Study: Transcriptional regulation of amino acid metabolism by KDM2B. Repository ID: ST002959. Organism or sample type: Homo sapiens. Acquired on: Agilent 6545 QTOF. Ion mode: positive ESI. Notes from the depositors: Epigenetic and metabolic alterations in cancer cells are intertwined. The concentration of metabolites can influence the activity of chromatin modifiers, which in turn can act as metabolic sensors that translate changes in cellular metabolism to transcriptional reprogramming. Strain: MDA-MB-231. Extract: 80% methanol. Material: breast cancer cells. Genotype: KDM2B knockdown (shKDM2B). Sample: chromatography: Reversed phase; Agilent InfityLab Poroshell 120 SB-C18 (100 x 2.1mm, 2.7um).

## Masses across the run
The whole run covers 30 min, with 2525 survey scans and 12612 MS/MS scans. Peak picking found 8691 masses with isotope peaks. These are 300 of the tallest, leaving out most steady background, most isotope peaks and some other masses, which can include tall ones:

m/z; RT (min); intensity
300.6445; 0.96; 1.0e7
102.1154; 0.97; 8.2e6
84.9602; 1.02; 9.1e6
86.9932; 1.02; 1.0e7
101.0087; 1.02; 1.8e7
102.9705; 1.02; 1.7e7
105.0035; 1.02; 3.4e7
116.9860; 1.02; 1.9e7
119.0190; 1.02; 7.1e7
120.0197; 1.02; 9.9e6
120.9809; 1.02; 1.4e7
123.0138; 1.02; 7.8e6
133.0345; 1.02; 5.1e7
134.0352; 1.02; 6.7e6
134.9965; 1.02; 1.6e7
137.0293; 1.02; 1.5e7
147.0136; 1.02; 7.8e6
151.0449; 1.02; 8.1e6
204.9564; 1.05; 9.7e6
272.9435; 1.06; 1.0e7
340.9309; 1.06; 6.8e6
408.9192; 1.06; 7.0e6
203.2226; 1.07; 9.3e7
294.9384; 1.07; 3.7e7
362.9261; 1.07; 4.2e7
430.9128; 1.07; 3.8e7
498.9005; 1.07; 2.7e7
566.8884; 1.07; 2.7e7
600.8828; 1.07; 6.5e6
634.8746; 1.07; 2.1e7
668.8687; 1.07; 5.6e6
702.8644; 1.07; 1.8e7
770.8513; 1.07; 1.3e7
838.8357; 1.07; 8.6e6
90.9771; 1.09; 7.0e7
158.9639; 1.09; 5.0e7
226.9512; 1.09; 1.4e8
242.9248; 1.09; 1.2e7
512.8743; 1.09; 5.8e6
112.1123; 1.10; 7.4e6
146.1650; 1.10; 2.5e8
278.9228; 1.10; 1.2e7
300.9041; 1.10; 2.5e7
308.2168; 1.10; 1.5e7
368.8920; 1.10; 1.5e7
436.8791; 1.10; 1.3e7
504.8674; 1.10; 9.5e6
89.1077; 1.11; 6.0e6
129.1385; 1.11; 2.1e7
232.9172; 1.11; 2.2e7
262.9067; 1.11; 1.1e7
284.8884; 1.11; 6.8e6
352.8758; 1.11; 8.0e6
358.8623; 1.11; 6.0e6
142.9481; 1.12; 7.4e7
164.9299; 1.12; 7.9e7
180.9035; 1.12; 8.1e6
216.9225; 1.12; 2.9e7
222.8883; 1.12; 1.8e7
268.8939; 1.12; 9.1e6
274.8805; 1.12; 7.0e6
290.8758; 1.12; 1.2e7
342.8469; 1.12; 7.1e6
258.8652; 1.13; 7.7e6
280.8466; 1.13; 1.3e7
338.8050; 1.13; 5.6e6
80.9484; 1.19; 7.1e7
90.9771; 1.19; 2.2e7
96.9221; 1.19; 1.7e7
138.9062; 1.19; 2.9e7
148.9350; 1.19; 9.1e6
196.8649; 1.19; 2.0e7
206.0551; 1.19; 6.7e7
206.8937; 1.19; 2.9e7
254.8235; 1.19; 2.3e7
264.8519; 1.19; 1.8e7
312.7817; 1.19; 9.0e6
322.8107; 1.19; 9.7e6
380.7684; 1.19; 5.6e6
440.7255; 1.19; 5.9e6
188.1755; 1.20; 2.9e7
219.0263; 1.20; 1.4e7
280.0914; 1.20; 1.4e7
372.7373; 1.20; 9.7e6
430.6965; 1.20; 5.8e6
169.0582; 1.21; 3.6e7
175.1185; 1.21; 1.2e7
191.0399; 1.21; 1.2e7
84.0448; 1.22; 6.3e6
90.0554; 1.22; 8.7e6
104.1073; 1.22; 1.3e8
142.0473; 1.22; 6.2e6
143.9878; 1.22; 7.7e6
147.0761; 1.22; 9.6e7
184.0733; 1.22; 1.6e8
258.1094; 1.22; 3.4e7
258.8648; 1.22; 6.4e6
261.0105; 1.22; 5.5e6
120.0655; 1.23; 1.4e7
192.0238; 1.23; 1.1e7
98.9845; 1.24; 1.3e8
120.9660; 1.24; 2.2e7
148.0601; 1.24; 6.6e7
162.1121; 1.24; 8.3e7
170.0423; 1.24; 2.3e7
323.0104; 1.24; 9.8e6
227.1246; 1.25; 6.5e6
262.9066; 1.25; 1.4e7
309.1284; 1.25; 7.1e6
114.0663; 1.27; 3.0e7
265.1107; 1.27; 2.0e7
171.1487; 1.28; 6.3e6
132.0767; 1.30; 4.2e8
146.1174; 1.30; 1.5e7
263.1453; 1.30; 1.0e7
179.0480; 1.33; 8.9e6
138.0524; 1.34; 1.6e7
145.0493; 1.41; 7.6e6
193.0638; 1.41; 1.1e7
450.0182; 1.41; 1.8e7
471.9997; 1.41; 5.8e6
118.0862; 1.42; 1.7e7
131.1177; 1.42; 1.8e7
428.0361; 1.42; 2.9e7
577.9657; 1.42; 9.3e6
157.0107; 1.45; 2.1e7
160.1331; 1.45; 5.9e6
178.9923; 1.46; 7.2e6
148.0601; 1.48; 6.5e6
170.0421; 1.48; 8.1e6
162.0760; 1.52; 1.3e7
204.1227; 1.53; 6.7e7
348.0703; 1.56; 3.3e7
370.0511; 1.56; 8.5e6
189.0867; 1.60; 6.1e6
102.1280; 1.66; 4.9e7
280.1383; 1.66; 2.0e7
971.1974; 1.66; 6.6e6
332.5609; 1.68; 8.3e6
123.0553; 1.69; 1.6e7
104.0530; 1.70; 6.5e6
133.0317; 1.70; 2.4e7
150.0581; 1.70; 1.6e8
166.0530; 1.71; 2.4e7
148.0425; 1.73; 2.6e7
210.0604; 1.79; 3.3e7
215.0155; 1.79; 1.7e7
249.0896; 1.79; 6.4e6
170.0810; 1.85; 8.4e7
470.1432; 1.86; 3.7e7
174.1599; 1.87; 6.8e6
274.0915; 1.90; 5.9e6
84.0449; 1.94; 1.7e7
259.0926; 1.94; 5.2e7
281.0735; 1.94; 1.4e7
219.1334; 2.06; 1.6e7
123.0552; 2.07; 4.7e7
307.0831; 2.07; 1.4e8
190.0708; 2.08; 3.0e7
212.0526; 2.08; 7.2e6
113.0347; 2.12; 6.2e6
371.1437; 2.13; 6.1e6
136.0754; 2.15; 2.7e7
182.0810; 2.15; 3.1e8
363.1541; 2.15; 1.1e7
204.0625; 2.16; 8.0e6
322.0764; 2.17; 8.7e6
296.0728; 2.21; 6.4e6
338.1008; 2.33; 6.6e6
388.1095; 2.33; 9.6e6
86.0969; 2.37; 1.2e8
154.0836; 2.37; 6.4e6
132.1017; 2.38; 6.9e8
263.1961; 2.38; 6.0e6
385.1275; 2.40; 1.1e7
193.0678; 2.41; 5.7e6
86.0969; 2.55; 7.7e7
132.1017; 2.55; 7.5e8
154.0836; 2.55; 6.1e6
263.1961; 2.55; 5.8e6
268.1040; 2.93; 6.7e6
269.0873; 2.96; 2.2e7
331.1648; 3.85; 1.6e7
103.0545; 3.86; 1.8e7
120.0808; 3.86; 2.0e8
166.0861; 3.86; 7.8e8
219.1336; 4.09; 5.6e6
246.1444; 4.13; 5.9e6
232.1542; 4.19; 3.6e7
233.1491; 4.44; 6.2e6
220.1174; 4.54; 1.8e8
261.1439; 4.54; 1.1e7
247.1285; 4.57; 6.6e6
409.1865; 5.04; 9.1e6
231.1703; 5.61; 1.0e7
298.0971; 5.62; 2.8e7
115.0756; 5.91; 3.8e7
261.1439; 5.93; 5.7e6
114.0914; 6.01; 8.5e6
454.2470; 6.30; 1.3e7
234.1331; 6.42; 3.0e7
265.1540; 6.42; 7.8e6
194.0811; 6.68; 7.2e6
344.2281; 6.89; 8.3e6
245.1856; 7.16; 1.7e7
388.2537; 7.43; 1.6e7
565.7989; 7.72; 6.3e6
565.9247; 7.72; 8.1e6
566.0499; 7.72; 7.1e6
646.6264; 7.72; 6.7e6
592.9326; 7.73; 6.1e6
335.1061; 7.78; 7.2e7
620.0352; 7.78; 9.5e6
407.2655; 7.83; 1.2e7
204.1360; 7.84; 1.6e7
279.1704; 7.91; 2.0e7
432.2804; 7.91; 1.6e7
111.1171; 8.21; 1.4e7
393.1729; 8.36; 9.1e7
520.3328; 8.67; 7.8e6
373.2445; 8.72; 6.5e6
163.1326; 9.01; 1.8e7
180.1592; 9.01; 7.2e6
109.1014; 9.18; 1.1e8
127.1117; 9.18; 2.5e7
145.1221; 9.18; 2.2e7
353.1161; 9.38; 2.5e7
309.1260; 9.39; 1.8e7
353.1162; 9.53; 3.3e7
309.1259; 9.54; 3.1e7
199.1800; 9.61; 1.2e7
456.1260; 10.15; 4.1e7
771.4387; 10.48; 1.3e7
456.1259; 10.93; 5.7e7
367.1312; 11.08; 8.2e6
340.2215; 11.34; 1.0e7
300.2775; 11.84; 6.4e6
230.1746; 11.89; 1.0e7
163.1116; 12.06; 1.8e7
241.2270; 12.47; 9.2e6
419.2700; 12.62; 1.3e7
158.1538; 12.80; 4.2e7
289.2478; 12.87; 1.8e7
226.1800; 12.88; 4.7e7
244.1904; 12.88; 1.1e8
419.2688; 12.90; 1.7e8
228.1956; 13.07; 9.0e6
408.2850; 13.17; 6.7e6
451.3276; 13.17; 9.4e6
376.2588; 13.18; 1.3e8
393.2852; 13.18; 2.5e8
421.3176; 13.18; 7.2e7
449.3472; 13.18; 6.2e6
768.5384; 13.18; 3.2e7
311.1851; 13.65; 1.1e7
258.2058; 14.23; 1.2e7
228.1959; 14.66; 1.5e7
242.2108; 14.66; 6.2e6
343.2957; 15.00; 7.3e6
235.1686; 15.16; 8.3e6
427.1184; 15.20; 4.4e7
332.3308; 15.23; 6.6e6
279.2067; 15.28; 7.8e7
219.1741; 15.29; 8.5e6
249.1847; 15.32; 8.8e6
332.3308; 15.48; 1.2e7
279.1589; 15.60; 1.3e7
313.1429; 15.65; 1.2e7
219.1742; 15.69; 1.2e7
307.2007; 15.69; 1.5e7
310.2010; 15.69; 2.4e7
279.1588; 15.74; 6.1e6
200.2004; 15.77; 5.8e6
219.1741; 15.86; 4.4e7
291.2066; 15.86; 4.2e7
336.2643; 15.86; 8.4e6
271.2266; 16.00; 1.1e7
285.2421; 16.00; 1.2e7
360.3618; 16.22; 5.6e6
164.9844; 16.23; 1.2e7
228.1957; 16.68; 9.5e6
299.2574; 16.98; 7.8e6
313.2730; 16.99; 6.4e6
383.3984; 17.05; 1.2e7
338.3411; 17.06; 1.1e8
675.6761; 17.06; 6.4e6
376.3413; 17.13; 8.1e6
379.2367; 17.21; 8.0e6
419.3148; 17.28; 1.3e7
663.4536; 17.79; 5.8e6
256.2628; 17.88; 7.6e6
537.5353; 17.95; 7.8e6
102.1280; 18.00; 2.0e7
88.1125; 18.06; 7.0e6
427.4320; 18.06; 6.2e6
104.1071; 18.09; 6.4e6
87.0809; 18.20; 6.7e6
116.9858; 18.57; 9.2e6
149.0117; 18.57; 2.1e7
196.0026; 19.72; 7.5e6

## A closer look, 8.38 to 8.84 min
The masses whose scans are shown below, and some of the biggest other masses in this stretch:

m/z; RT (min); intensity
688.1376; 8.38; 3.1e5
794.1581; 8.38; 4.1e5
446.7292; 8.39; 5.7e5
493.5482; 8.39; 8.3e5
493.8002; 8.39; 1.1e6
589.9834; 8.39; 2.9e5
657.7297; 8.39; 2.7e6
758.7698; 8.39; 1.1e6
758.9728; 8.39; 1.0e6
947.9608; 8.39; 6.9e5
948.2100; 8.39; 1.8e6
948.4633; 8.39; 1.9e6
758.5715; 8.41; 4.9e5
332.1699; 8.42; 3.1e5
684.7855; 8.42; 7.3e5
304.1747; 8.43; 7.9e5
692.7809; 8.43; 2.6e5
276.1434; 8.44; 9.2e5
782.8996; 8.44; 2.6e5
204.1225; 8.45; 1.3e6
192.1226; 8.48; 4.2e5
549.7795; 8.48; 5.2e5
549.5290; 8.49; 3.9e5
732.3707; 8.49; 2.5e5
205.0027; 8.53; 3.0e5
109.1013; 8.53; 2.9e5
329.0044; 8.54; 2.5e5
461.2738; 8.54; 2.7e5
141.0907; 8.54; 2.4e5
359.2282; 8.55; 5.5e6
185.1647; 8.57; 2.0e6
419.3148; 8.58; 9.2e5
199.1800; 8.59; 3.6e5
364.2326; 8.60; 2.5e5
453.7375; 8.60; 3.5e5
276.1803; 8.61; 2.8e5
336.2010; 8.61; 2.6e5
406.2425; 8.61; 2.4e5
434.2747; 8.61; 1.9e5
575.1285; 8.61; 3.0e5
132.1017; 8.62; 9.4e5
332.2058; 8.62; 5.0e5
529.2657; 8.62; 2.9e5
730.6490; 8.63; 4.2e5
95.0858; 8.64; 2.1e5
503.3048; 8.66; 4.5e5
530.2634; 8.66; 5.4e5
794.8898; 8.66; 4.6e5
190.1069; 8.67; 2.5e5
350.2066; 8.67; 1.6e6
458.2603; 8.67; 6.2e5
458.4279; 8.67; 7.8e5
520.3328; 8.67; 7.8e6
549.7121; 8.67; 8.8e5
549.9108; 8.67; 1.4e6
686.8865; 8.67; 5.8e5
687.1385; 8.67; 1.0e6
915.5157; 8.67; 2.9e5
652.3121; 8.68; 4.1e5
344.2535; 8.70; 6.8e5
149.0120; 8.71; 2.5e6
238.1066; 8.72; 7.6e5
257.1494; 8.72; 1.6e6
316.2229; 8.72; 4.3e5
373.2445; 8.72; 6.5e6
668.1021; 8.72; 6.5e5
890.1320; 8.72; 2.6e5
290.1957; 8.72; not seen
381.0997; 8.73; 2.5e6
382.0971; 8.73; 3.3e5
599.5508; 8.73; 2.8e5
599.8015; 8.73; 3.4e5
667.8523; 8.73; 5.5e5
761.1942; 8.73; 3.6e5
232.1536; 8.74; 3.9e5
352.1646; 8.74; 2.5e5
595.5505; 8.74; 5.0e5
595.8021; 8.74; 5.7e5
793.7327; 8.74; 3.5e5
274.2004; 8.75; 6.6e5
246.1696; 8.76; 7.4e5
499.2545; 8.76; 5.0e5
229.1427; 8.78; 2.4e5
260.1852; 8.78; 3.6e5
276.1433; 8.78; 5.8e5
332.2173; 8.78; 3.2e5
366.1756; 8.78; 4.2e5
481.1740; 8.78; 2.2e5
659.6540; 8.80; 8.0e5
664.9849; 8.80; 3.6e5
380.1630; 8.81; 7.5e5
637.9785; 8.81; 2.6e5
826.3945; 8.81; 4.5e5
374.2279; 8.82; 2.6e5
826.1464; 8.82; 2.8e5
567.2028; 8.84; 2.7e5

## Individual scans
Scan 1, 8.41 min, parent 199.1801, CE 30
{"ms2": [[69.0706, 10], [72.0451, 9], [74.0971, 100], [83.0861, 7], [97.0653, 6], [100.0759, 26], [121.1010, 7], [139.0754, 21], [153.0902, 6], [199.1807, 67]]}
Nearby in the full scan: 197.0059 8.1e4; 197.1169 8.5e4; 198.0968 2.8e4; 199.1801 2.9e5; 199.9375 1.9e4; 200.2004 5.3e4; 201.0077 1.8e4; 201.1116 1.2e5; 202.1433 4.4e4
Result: Ion C11H23N2O+, likely [M+H]+ of C11H22N2O; structure open.
Fragment ions:
69.0706: C5H9+
72.0451: C3H6NO+
74.0971: C4H12N+
83.0861: C6H11+
97.0653: C6H9O+
100.0759: C5H10NO+
121.1010: C9H13+
199.1807: C11H23N2O+ precursor
Possible structures for C11H22N2O [M+H]+ (probability):
3-cyclohexyl-1,1-diethylurea, CCN(CC)C(=O)NC1CCCCC1 42%
3-(cyclopentylmethyl)-1,1-diethylurea, CCN(CC)C(=O)NCC1CCCC1 6%
other 52%

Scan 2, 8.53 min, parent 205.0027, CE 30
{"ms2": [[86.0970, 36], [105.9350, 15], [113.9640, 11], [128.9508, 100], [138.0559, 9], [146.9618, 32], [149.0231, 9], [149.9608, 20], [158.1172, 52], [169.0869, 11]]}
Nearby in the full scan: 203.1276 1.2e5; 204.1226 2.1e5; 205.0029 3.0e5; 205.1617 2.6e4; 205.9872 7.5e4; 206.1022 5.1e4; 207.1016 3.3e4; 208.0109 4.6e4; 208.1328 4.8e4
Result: Probably not a sample metabolite as such: iron adduct ion, FeC5H11NO4+.

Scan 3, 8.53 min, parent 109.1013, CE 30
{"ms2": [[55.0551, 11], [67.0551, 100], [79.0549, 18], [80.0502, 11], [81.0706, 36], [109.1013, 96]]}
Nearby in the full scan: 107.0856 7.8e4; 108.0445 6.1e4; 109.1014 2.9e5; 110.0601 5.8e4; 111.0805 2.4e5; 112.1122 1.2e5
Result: The ion is C8H13+.
Fragment ions:
55.0551: C4H7+
67.0551: C5H7+
79.0549: C6H7+
81.0706: C6H9+
109.1013: C8H13+ precursor

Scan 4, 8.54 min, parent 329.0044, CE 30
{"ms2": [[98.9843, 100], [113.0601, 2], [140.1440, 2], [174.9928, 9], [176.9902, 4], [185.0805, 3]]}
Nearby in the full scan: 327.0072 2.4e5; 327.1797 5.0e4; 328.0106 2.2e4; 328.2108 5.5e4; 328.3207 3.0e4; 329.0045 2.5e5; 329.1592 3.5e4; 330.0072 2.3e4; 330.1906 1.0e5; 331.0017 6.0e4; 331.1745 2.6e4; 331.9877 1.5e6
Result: Ranked ion formulas (unconfirmed): C6H11N4O8P2+ 0.10. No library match.

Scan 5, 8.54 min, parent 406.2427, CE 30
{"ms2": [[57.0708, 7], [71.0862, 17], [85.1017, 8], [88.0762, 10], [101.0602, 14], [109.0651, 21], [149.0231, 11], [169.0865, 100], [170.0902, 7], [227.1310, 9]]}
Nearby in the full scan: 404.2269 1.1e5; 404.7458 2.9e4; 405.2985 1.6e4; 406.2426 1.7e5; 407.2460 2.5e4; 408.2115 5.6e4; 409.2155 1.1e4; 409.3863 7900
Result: Ranked ion formulas (unconfirmed): C19H36NO8+ 0.77. Assuming C19H36NO8+: fragment formulas: 169.0865 C9H13O3+, 149.0231 C8H5O3+, 109.0651 C7H9O+, 101.0602 C5H9O2+, 85.1017 C6H13+, 71.0862 C5H11+, 57.0708 C4H9+. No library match.

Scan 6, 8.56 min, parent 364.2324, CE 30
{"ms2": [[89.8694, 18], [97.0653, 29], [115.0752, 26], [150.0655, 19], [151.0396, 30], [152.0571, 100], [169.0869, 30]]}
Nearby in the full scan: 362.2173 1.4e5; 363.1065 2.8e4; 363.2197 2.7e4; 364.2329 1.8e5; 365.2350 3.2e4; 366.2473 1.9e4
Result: Ion formula probably C17H34NO7+. Another ion of the same compound would help confirm this. Some main peaks are unassigned, so the spectrum may be mixed.

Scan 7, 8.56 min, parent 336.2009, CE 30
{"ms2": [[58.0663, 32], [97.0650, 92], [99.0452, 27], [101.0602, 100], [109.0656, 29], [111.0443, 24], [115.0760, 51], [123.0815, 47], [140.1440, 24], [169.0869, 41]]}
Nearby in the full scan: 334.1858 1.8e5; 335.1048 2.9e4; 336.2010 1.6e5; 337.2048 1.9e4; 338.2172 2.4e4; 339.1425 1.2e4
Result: The ion is C15H30NO7+.
Fragment ions:
97.0650: C6H9O+
99.0452: C5H7O2+
101.0602: C5H9O2+
109.0656: C7H9O+
111.0443: C6H7O2+
115.0760: C6H11O2+
123.0815: C8H11O+
169.0869: C9H13O3+

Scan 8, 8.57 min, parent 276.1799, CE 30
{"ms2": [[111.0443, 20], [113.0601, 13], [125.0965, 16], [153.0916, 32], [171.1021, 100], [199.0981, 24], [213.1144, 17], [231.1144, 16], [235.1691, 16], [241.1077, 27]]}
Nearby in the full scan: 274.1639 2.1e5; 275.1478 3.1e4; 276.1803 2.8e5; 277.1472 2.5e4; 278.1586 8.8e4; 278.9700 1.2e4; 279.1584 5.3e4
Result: Ion C13H26NO5+, likely [M+NH4]+ of C13H22O5; structure open.
Fragment ions:
111.0443: C6H7O2+
113.0601: C6H9O2+
125.0965: C8H13O+
171.1021: C9H15O3+
199.0981: C10H15O4+

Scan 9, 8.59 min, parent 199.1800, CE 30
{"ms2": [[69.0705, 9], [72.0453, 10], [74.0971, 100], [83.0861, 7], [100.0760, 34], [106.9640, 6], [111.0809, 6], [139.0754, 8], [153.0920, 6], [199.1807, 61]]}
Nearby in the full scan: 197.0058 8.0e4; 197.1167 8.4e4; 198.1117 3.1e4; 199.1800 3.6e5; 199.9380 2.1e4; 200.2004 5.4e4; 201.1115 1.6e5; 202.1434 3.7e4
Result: Ion C11H23N2O+, likely [M+H]+ of C11H22N2O; structure open.
Fragment ions:
69.0705: C5H9+
72.0453: C3H6NO+
74.0971: C4H12N+
83.0861: C6H11+
100.0760: C5H10NO+
111.0809: C7H11O+
199.1807: C11H23N2O+ precursor
Possible structures for C11H22N2O [M+H]+ (probability):
3-cyclohexyl-1,1-diethylurea, CCN(CC)C(=O)NC1CCCCC1 42%
3-(cyclopentylmethyl)-1,1-diethylurea, CCN(CC)C(=O)NCC1CCCC1 6%
other 52%

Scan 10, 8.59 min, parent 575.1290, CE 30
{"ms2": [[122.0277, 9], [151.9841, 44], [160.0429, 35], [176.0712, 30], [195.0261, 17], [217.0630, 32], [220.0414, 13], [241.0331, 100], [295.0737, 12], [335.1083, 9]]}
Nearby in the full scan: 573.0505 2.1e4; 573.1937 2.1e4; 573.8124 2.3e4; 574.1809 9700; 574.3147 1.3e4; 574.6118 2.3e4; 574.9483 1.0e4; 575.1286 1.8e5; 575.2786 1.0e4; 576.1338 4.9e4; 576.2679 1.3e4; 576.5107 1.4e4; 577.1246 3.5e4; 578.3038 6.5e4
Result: [M+H]+ of C22H30N4O8S3; a weak lead is CC1(C)SC(C(NC(=O)Cc2ccccc2)C(=O)NC(CSSCC(N)C(=O)O)C(=O)O)NC1C(=O)O or something close to it.
Fragment ions:
122.0277: C3H8NO2S+
160.0429: C6H10NO2S+
176.0712: C10H10NO2+
241.0331: C14H9O2S+
335.1083: C16H19N2O4S+
Possible structures for C22H30N4O8S3 [M+H]+ (probability):
CC1(C)SC(C(NC(=O)Cc2ccccc2)C(=O)NC(CSSCC(N)C(=O)O)C(=O)O)NC1C(=O)O 42%
other 58%

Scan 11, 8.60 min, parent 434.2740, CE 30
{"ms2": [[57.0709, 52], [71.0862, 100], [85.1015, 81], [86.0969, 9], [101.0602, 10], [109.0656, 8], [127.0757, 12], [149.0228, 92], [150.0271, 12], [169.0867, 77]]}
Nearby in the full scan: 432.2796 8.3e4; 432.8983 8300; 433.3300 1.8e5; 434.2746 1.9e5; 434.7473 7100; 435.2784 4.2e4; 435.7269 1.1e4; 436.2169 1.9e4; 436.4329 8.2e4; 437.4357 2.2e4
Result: Ion formula probably C21H40NO8+. The call may need more than this one scan.
Fragment ions:
57.0709: C4H9+
71.0862: C5H11+
85.1015: C6H13+
101.0602: C5H9O2+
109.0656: C7H9O+
127.0757: C7H11O2+
169.0867: C9H13O3+

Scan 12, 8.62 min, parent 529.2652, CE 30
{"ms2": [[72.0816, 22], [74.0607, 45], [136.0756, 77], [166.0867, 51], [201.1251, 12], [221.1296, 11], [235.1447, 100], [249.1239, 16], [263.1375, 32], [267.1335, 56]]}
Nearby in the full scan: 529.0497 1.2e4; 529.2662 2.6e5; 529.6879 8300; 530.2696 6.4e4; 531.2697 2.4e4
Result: Ion C27H37N4O7+, likely [M+H]+ of C27H36N4O7; structure open.
Fragment ions:
72.0816: C4H10N+
74.0607: C3H8NO+
136.0756: C8H10NO+
166.0867: C9H12NO2+
201.1251: C9H17N2O3+
221.1296: C12H17N2O2+
235.1447: C13H19N2O2+
249.1239: C13H17N2O3+
Possible structures for C27H36N4O7 [M+H]+ (probability):
CC(C)C(NC(=O)C(N)Cc1ccc(O)cc1)C(=O)NC(C(=O)NC(Cc1ccccc1)C(=O)O)C(C)O (in silico) 11%
other 89%

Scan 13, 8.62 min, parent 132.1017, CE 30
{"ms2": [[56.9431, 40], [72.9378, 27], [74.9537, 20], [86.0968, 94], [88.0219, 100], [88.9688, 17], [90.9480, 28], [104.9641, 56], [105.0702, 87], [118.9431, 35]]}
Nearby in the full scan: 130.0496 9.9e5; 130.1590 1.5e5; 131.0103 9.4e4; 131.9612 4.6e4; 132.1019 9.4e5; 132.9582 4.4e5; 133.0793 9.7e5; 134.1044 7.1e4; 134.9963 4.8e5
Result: The ion is C6H14NO2+. Some main peaks are unassigned, so the spectrum may be mixed.

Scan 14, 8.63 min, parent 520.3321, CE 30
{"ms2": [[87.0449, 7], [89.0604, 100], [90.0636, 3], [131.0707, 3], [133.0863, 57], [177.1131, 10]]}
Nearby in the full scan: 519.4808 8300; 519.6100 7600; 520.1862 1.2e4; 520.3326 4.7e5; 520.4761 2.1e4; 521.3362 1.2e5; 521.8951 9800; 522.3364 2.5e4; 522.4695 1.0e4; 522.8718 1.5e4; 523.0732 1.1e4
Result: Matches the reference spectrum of undecaethylene glycol. Formula C22H46O12, ion [M+NH4]+, structure OCCOCCOCCOCCOCCOCCOCCOCCOCCOCCOCCO.
Fragment ions:
87.0449: C4H7O2+
89.0604: C4H9O2+ (piece *CCOCCO)
131.0707: C6H11O3+
133.0863: C6H13O3+ (piece *CCOCCOCCO)
177.1131: C8H17O4+ (piece *CCOCCOCCOCCO)

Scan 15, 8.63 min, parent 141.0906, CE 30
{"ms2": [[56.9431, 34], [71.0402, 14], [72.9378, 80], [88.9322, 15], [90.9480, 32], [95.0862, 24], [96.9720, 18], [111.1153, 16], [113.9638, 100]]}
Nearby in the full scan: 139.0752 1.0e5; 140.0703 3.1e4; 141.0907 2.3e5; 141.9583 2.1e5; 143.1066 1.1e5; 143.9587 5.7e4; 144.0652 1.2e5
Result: Ion C8H13O2+, likely [M+H]+ of C8H12O2; structure open. Some main peaks are unassigned, so the spectrum may be mixed.

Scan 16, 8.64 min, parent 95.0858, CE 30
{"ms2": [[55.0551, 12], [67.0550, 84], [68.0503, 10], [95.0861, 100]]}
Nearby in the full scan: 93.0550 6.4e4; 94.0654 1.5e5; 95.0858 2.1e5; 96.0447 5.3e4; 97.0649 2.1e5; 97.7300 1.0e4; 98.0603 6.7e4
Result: The ion is C7H11+.
Fragment ions:
55.0551: C4H7+
67.0550: C5H7+
95.0861: C7H11+ precursor

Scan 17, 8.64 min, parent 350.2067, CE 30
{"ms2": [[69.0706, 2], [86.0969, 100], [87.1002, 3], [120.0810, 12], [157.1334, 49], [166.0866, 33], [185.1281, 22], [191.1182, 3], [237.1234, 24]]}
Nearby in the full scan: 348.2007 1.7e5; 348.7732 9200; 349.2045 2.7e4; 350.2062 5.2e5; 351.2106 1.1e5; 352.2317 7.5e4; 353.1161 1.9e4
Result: [M+H]+ of C18H27N3O4; probably Ile-Ala-Phe, CCC(C)C(N)C(=O)NC(C)C(=O)NC(Cc1ccccc1)C(=O)O or a near isomer.
Fragment ions:
86.0969: C5H12N+
120.0810: C8H10N+
157.1334: C8H17N2O+
166.0866: C9H12NO2+
237.1234: C12H17N2O3+

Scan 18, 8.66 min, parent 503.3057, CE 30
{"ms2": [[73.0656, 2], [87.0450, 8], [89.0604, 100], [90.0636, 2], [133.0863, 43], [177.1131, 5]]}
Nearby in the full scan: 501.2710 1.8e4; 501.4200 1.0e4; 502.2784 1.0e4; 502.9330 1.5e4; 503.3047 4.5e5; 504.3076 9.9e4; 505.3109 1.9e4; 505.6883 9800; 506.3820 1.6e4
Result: Elutes with scan 14, and the two masses fit one molecule, C22H46O12, as [M+NH4]+ there and [M+H]+ here. [M+H]+ of undecaethylene glycol (C22H46O12); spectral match. OCCOCCOCCOCCOCCOCCOCCOCCOCCOCCOCCO.
Fragment ions:
87.0450: C4H7O2+
89.0604: C4H9O2+ (piece *CCOCCO)
133.0863: C6H13O3+ (piece *CCOCCOCCO)
177.1131: C8H17O4+ (piece *CCOCCOCCOCCO)

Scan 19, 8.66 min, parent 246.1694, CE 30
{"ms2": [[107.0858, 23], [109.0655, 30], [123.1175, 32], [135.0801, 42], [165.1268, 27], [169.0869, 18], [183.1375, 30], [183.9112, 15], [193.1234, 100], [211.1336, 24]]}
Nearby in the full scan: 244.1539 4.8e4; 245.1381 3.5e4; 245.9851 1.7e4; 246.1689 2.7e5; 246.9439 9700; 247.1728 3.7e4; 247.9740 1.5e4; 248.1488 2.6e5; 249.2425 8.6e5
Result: Ion C12H24NO4+, likely [M+NH4]+ of C12H20O4; structure open.
Fragment ions:
107.0858: C8H11+
109.0655: C7H9O+
123.1175: C9H15+
135.0801: C9H11O+
169.0869: C9H13O3+
193.1234: C12H17O2+
211.1336: C12H19O3+

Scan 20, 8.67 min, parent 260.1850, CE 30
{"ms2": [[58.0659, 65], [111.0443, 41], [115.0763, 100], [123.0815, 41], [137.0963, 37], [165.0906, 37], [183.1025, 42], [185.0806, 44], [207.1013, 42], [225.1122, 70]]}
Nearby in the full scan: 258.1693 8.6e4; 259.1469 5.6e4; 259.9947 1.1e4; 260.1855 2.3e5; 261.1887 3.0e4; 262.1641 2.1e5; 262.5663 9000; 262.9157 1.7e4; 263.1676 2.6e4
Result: The ion is C13H26NO4+.
Fragment ions:
58.0659: C3H8N+
111.0443: C6H7O2+
115.0763: C6H11O2+
123.0815: C8H11O+
137.0963: C9H13O+
165.0906: C10H13O2+
183.1025: C10H15O3+

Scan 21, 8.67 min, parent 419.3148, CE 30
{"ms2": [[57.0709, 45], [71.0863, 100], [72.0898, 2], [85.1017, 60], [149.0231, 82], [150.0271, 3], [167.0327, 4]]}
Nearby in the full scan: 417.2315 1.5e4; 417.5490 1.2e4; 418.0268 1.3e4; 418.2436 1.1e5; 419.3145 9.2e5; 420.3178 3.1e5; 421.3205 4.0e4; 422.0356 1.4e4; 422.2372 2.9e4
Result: Low-mass fragments fit 85.1017 C6H13+, 71.0863 C5H11+. No formula scored well. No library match.

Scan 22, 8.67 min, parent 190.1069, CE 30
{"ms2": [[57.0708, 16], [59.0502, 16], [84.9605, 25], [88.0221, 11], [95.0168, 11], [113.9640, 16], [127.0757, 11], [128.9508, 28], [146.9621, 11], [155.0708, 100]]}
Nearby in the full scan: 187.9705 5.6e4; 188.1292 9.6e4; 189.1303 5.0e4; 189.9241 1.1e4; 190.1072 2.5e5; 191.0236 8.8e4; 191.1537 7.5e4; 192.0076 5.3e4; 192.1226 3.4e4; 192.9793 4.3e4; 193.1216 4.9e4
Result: Ion C8H16NO4+, likely [M+NH4]+ of C8H12O4; structure open.
Fragment ions:
57.0708: C4H9+
59.0502: C3H7O+
127.0757: C7H11O2+
155.0708: C8H11O3+

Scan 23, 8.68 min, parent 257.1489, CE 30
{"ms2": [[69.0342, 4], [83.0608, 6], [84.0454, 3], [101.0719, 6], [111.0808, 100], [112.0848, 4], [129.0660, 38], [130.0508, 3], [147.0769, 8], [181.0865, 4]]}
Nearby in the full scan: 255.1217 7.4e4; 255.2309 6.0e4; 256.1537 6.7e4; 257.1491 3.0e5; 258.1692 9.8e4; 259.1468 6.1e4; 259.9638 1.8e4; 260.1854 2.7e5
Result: Ion C12H21N2O4+, likely [M+H]+ of C12H20N2O4; structure open.
Fragment ions:
83.0608: C4H7N2+
101.0719: C4H9N2O+
111.0808: C7H11O+
129.0660: C5H9N2O2+
147.0769: C5H11N2O3+
Possible structures for C12H20N2O4 [M+H]+ (probability):
N(2)-[(2E)-3-methylhex-2-enoyl]-glutamine, CCCC(C)=CC(=O)NC(CCC(N)=O)C(=O)O 17%
other 83%

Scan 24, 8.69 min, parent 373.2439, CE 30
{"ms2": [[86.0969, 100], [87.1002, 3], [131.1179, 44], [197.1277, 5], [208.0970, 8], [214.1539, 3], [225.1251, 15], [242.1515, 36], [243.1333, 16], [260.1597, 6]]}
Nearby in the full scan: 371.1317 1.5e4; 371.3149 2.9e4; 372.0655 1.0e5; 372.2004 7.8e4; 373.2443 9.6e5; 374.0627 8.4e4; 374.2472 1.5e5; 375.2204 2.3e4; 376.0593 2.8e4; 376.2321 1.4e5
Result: [M+H]+ of C17H32N4O5; a weak lead is Gln-Leu-Ile, CCC(C)C(NC(=O)C(CC(C)C)NC(=O)C(N)CCC(N)=O)C(=O)O or something close to it.
Fragment ions:
86.0969: C5H12N+
131.1179: C6H15N2O+
225.1251: C11H17N2O3+
242.1515: C11H20N3O3+

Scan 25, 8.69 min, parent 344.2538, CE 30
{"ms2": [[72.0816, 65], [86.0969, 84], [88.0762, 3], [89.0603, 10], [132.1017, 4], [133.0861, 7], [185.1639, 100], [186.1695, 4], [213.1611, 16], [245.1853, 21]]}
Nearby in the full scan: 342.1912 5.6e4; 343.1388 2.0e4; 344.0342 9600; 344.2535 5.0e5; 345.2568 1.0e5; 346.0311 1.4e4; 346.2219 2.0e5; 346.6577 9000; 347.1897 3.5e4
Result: The ion is C17H34N3O4+.
Fragment ions:
72.0816: C4H10N+
86.0969: C5H12N+
132.1017: C6H14NO2+
213.1611: C11H21N2O2+

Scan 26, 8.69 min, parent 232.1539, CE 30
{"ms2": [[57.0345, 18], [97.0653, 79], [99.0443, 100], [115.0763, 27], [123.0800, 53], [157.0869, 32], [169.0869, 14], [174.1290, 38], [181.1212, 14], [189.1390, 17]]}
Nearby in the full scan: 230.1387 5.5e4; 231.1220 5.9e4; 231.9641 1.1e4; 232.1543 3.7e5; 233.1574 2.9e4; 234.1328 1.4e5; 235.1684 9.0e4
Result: Ion C11H22NO4+, likely [M+NH4]+ of C11H18O4; structure open.
Fragment ions:
57.0345: C3H5O+
97.0653: C6H9O+
99.0443: C5H7O2+
115.0763: C6H11O2+
123.0800: C8H11O+
157.0869: C8H13O3+
169.0869: C9H13O3+

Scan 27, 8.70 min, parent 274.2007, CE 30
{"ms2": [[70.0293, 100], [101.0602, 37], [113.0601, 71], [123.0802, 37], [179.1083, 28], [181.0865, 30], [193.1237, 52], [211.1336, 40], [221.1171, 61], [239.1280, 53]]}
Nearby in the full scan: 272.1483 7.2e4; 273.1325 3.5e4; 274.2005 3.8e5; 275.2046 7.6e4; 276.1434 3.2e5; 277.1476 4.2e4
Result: The ion is C14H28NO4+.
Fragment ions:
70.0293: C3H4NO+
101.0602: C5H9O2+
113.0601: C6H9O2+
123.0802: C8H11O+
179.1083: C11H15O2+
193.1237: C12H17O2+
211.1336: C12H19O3+

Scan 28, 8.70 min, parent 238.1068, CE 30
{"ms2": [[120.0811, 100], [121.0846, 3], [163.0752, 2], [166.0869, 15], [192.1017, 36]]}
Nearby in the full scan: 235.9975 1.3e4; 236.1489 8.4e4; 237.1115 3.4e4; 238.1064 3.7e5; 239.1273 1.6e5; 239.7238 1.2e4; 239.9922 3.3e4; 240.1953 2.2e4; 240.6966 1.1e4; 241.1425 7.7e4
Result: Ion C12H16NO4+, likely [M+H]+ of C12H15NO4; structure open. Class: Carboxylic acids and derivatives.
Fragment ions:
120.0811: C8H10N+
166.0869: C9H12NO2+
192.1017: C11H14NO2+

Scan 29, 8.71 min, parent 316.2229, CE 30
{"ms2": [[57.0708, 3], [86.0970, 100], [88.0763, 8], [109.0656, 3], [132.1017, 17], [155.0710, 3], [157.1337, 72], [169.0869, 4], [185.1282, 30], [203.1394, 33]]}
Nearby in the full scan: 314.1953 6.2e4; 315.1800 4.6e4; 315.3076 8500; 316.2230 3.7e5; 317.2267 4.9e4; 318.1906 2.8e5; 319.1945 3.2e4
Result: Ion C15H30N3O4+, likely [M+H]+ of C15H29N3O4; structure open.
Fragment ions:
86.0970: C5H12N+
88.0763: C4H10NO+
132.1017: C6H14NO2+
157.1337: C8H17N2O+
185.1282: C9H17N2O2+
203.1394: C9H19N2O3+
Possible structures for C15H29N3O4 [M+H]+ (probability):
Leu-Ala-Leu, CC(C)CC(N)C(=O)NC(C)C(=O)NC(CC(C)C)C(=O)O 13%
other 87%

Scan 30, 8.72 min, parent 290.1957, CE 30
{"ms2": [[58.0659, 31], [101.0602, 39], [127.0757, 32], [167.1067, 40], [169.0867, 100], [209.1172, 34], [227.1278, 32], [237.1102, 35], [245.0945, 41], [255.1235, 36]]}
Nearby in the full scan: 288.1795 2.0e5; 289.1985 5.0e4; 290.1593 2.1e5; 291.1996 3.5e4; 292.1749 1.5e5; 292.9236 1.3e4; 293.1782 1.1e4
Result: Ion formula probably C14H28NO5+.

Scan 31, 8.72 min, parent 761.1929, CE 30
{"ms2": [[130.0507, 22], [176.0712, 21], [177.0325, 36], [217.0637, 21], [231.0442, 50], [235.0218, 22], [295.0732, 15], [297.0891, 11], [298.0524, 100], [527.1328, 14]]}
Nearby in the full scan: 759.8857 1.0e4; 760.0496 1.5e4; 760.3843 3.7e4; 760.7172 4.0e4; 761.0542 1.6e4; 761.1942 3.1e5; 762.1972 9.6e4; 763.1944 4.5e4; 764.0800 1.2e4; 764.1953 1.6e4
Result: Low-mass fragments fit 130.0507 C5H8NO3+. No formula scored well. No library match.

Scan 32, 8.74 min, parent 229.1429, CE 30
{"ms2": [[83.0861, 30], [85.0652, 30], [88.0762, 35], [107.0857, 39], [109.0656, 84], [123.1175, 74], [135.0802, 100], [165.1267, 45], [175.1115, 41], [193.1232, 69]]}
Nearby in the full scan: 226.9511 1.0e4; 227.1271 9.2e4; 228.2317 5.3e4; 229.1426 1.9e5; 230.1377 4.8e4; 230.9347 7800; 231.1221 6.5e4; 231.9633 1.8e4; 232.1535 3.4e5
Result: Appears at about the same time as scan 19, and the two masses fit one molecule, C12H20O4, as [M+NH4]+ there and [M+H]+ here. That would make the ion C12H21O4+.
Fragment ions:
83.0861: C6H11+
85.0652: C5H9O+
107.0857: C8H11+
109.0656: C7H9O+
123.1175: C9H15+
135.0802: C9H11O+
175.1115: C12H15O+
193.1232: C12H17O2+

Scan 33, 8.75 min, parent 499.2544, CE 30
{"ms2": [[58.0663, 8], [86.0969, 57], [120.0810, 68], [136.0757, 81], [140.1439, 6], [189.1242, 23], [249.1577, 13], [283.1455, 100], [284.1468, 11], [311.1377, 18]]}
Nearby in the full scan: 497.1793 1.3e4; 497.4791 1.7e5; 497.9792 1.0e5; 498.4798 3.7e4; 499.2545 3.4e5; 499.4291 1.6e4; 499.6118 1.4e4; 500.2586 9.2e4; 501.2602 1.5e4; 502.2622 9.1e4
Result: Ion C26H35N4O6+, likely [M+H]+ of C26H34N4O6; structure open.
Fragment ions:
58.0663: C3H8N+
86.0969: C5H12N+
120.0810: C8H10N+
136.0757: C8H10NO+
140.1439: C9H18N+
189.1242: C8H17N2O3+
283.1455: C17H19N2O2+
311.1377: C15H21NO6+•
Possible structures for C26H34N4O6 [M+H]+ (probability):
CCC(C)C(NC(=O)C(Cc1ccccc1)NC(=O)C(N)Cc1ccc(O)cc1)C(=O)NCC(=O)O (in silico) 15%
other 85%

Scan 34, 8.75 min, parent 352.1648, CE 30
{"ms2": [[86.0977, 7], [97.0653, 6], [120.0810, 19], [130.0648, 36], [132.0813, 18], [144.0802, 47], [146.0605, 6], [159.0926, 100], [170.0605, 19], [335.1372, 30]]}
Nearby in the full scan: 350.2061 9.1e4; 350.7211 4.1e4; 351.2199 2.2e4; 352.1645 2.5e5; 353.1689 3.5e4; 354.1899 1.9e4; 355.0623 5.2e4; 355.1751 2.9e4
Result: Trp-Phe, C20H21N3O3, [M+H]+, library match (level 2). SMILES NC(Cc1c[nH]c2ccccc12)C(=O)NC(Cc1ccccc1)C(=O)O.
Fragment ions:
120.0810: C8H10N+ phenylalanine immonium
130.0648: C9H8N+ indolylmethyl (quinolinium)
132.0813: C9H10N+ (piece *Cc1c[nH]c2ccccc12)
146.0605: C9H8NO+
159.0926: C10H11N2+ tryptophan immonium
170.0605: C11H8NO+

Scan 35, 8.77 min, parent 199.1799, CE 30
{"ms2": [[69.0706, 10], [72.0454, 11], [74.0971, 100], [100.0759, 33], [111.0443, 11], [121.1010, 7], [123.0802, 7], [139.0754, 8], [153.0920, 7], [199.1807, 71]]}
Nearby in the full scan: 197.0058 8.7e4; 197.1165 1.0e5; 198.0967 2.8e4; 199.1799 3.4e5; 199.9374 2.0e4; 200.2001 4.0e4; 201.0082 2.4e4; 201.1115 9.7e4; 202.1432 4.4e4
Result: Ion C11H23N2O+, likely [M+H]+ of C11H22N2O; structure open.
Fragment ions:
69.0706: C5H9+
72.0454: C3H6NO+
74.0971: C4H12N+
100.0759: C5H10NO+
121.1010: C9H13+
199.1807: C11H23N2O+ precursor
Possible structures for C11H22N2O [M+H]+ (probability):
3-cyclohexyl-1,1-diethylurea, CCN(CC)C(=O)NC1CCCCC1 16%
other 84%

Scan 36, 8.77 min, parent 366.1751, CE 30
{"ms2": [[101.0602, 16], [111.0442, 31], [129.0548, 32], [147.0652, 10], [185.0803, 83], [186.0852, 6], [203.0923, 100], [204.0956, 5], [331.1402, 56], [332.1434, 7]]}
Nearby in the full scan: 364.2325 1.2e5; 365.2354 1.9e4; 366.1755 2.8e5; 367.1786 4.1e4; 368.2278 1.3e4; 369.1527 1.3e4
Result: Ion C15H28NO9+, likely [M+NH4]+ of C15H24O9; structure open.
Fragment ions:
101.0602: C5H9O2+
111.0442: C6H7O2+
129.0548: C6H9O3+
147.0652: C6H11O4+
203.0923: C9H15O5+
331.1402: C15H23O8+
Possible structures for C15H24O9 [M+NH4]+ (probability):
O=C(O)CCCCC(=O)OCC(CO)OC(=O)CCCCC(=O)O 30%
O=C(O)CCCCC(=O)OCC(O)COC(=O)CCCCC(=O)O (in silico) 10%
other 60%

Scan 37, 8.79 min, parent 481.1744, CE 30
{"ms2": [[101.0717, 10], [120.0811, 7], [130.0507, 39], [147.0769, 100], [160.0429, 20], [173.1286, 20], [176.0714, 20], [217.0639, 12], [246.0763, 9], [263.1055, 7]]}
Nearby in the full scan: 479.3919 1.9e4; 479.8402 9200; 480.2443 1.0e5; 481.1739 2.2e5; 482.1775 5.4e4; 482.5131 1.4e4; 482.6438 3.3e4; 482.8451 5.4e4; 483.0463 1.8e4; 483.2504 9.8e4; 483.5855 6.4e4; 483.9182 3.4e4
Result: Ion C21H29N4O7S+, likely [M+H]+ of C21H28N4O7S; structure open.
Fragment ions:
101.0717: C4H9N2O+
120.0811: C8H10N+
130.0507: C5H8NO3+
147.0769: C5H11N2O3+
160.0429: C6H10NO2S+
173.1286: C8H17N2O2+
176.0714: C10H10NO2+
Possible structures for C21H28N4O7S [M+H]+ (probability):
CC1(C)SC(C(NC(=O)Cc2ccccc2)C(=O)NC(CCC(N)=O)C(=O)O)NC1C(=O)O (in silico) 19%
other 81%

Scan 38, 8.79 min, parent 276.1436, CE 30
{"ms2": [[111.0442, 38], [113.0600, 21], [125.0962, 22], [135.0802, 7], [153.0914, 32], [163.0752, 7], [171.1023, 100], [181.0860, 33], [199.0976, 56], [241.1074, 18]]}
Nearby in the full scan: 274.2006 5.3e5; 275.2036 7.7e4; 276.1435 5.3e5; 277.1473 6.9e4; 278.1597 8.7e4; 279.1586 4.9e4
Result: The ion is C12H22NO6+.
Fragment ions:
111.0442: C6H7O2+
113.0600: C6H9O2+
125.0962: C8H13O+
135.0802: C9H11O+
153.0914: C9H13O2+
163.0752: C10H11O2+
171.1023: C9H15O3+
181.0860: C10H13O3+
199.0976: C10H15O4+
241.1074: C12H17O5+

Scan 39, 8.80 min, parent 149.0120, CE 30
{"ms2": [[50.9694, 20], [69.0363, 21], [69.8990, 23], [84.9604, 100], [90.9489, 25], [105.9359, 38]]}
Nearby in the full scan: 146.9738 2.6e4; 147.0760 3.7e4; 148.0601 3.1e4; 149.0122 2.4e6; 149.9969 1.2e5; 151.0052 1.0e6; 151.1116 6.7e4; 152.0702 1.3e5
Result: Reads as inorganic or metal-containing ion.

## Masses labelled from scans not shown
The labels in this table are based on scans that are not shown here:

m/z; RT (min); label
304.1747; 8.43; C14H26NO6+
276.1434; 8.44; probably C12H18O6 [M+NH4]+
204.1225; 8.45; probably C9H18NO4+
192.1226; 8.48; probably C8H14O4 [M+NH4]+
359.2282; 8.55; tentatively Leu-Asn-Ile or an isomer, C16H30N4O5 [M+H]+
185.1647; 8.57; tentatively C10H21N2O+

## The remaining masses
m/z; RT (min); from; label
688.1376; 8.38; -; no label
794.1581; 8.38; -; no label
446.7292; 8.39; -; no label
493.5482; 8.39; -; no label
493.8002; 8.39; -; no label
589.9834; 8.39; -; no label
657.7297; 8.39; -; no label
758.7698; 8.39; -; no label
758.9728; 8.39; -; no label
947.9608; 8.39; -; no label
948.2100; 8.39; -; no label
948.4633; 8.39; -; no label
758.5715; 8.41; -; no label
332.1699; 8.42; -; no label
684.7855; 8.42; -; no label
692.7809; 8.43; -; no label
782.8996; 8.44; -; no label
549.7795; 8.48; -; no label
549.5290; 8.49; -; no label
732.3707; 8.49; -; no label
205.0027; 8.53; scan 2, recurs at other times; probably an iron adduct ion (perhaps background, or a peak's tail)
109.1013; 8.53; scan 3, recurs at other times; C8H13+ (perhaps background, or a peak's tail)
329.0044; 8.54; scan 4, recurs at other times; no label (perhaps background, or a peak's tail)
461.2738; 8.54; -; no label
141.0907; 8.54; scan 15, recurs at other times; probably C8H12O2 [M+H]+ (the spectrum may be mixed) (perhaps background, or a peak's tail)
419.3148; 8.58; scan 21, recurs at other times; no label (perhaps background, or a peak's tail)
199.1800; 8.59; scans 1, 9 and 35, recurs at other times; probably C11H22N2O [M+H]+ (perhaps background, or a peak's tail)
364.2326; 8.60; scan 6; tentatively C17H34NO7+ (the spectrum may be mixed)
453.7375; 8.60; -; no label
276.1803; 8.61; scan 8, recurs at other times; probably C13H22O5 [M+NH4]+ (perhaps background, or a peak's tail)
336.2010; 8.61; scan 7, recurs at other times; C15H30NO7+ (perhaps background, or a peak's tail)
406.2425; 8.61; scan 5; no label
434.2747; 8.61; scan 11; tentatively C21H40NO8+
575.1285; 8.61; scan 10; tentatively CC1(C)SC(C(NC(=O)Cc2ccccc2)C(=O)NC(CSSCC(N)C(=O)O)C(=O)O)NC1C(=O)O or an isomer, C22H30N4O8S3 [M+H]+
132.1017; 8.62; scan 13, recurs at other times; probably C6H14NO2+ (the spectrum may be mixed) (perhaps background, or a peak's tail)
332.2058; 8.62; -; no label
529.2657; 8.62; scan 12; probably C27H36N4O7 [M+H]+
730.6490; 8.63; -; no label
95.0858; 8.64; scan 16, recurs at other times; C7H11+ (perhaps background, or a peak's tail)
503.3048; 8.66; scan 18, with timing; probably [M+H]+ of the molecule that gives 520.3328 (putatively undecaethylene glycol), usually a lab contaminant
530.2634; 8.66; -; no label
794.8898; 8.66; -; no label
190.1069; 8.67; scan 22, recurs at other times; probably C8H12O4 [M+NH4]+ (perhaps background, or a peak's tail)
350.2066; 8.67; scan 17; likely Ile-Ala-Phe or an isomer, C18H27N3O4 [M+H]+
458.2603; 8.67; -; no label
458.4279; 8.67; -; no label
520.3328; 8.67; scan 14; putatively undecaethylene glycol, C22H46O12 [M+NH4]+, usually a lab contaminant
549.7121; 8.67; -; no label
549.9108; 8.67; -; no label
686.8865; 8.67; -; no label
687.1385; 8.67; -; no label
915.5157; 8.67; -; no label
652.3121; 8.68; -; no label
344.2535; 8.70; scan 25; C17H34N3O4+
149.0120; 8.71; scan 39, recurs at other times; probably an inorganic or metal-containing ion (perhaps background, or a peak's tail)
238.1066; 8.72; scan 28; probably C12H15NO4 [M+H]+
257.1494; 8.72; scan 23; probably C12H20N2O4 [M+H]+
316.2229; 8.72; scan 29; probably C15H29N3O4 [M+H]+
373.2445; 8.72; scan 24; tentatively Gln-Leu-Ile or an isomer, C17H32N4O5 [M+H]+
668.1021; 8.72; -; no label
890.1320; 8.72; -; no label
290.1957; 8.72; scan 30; tentatively C14H28NO5+ (not in the survey scan, so doubtful)
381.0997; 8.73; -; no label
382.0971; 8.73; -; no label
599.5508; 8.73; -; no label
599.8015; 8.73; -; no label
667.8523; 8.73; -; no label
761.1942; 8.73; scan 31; no label
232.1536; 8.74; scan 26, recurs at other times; probably C11H18O4 [M+NH4]+ (perhaps background, or a peak's tail)
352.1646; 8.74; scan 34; putatively Trp-Phe, C20H21N3O3 [M+H]+
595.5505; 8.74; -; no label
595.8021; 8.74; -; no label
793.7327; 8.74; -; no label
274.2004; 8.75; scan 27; C14H28NO4+
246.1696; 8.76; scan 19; probably C12H20O4 [M+NH4]+
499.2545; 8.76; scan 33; probably C26H34N4O6 [M+H]+
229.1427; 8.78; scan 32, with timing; probably [M+H]+ of the molecule that gives 246.1696 (C12H20O4)
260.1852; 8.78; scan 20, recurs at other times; C13H26NO4+ (perhaps background, or a peak's tail)
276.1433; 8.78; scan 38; C12H22NO6+
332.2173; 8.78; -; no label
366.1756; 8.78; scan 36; probably C15H24O9 [M+NH4]+
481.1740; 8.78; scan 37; probably C21H28N4O7S [M+H]+
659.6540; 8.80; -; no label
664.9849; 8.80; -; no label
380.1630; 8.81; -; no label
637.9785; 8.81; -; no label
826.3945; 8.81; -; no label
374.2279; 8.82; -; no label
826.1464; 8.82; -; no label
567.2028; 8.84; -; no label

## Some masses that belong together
- At 8.67 min, 2 masses probably come from one molecule, putatively undecaethylene glycol (C22H46O12), usually a lab contaminant: 520.3328 [M+NH4]+ and 503.3048 [M+H]+.
- At 8.76 min, 2 masses probably come from one molecule, C12H20O4: 246.1696 [M+NH4]+ and 229.1427 [M+H]+.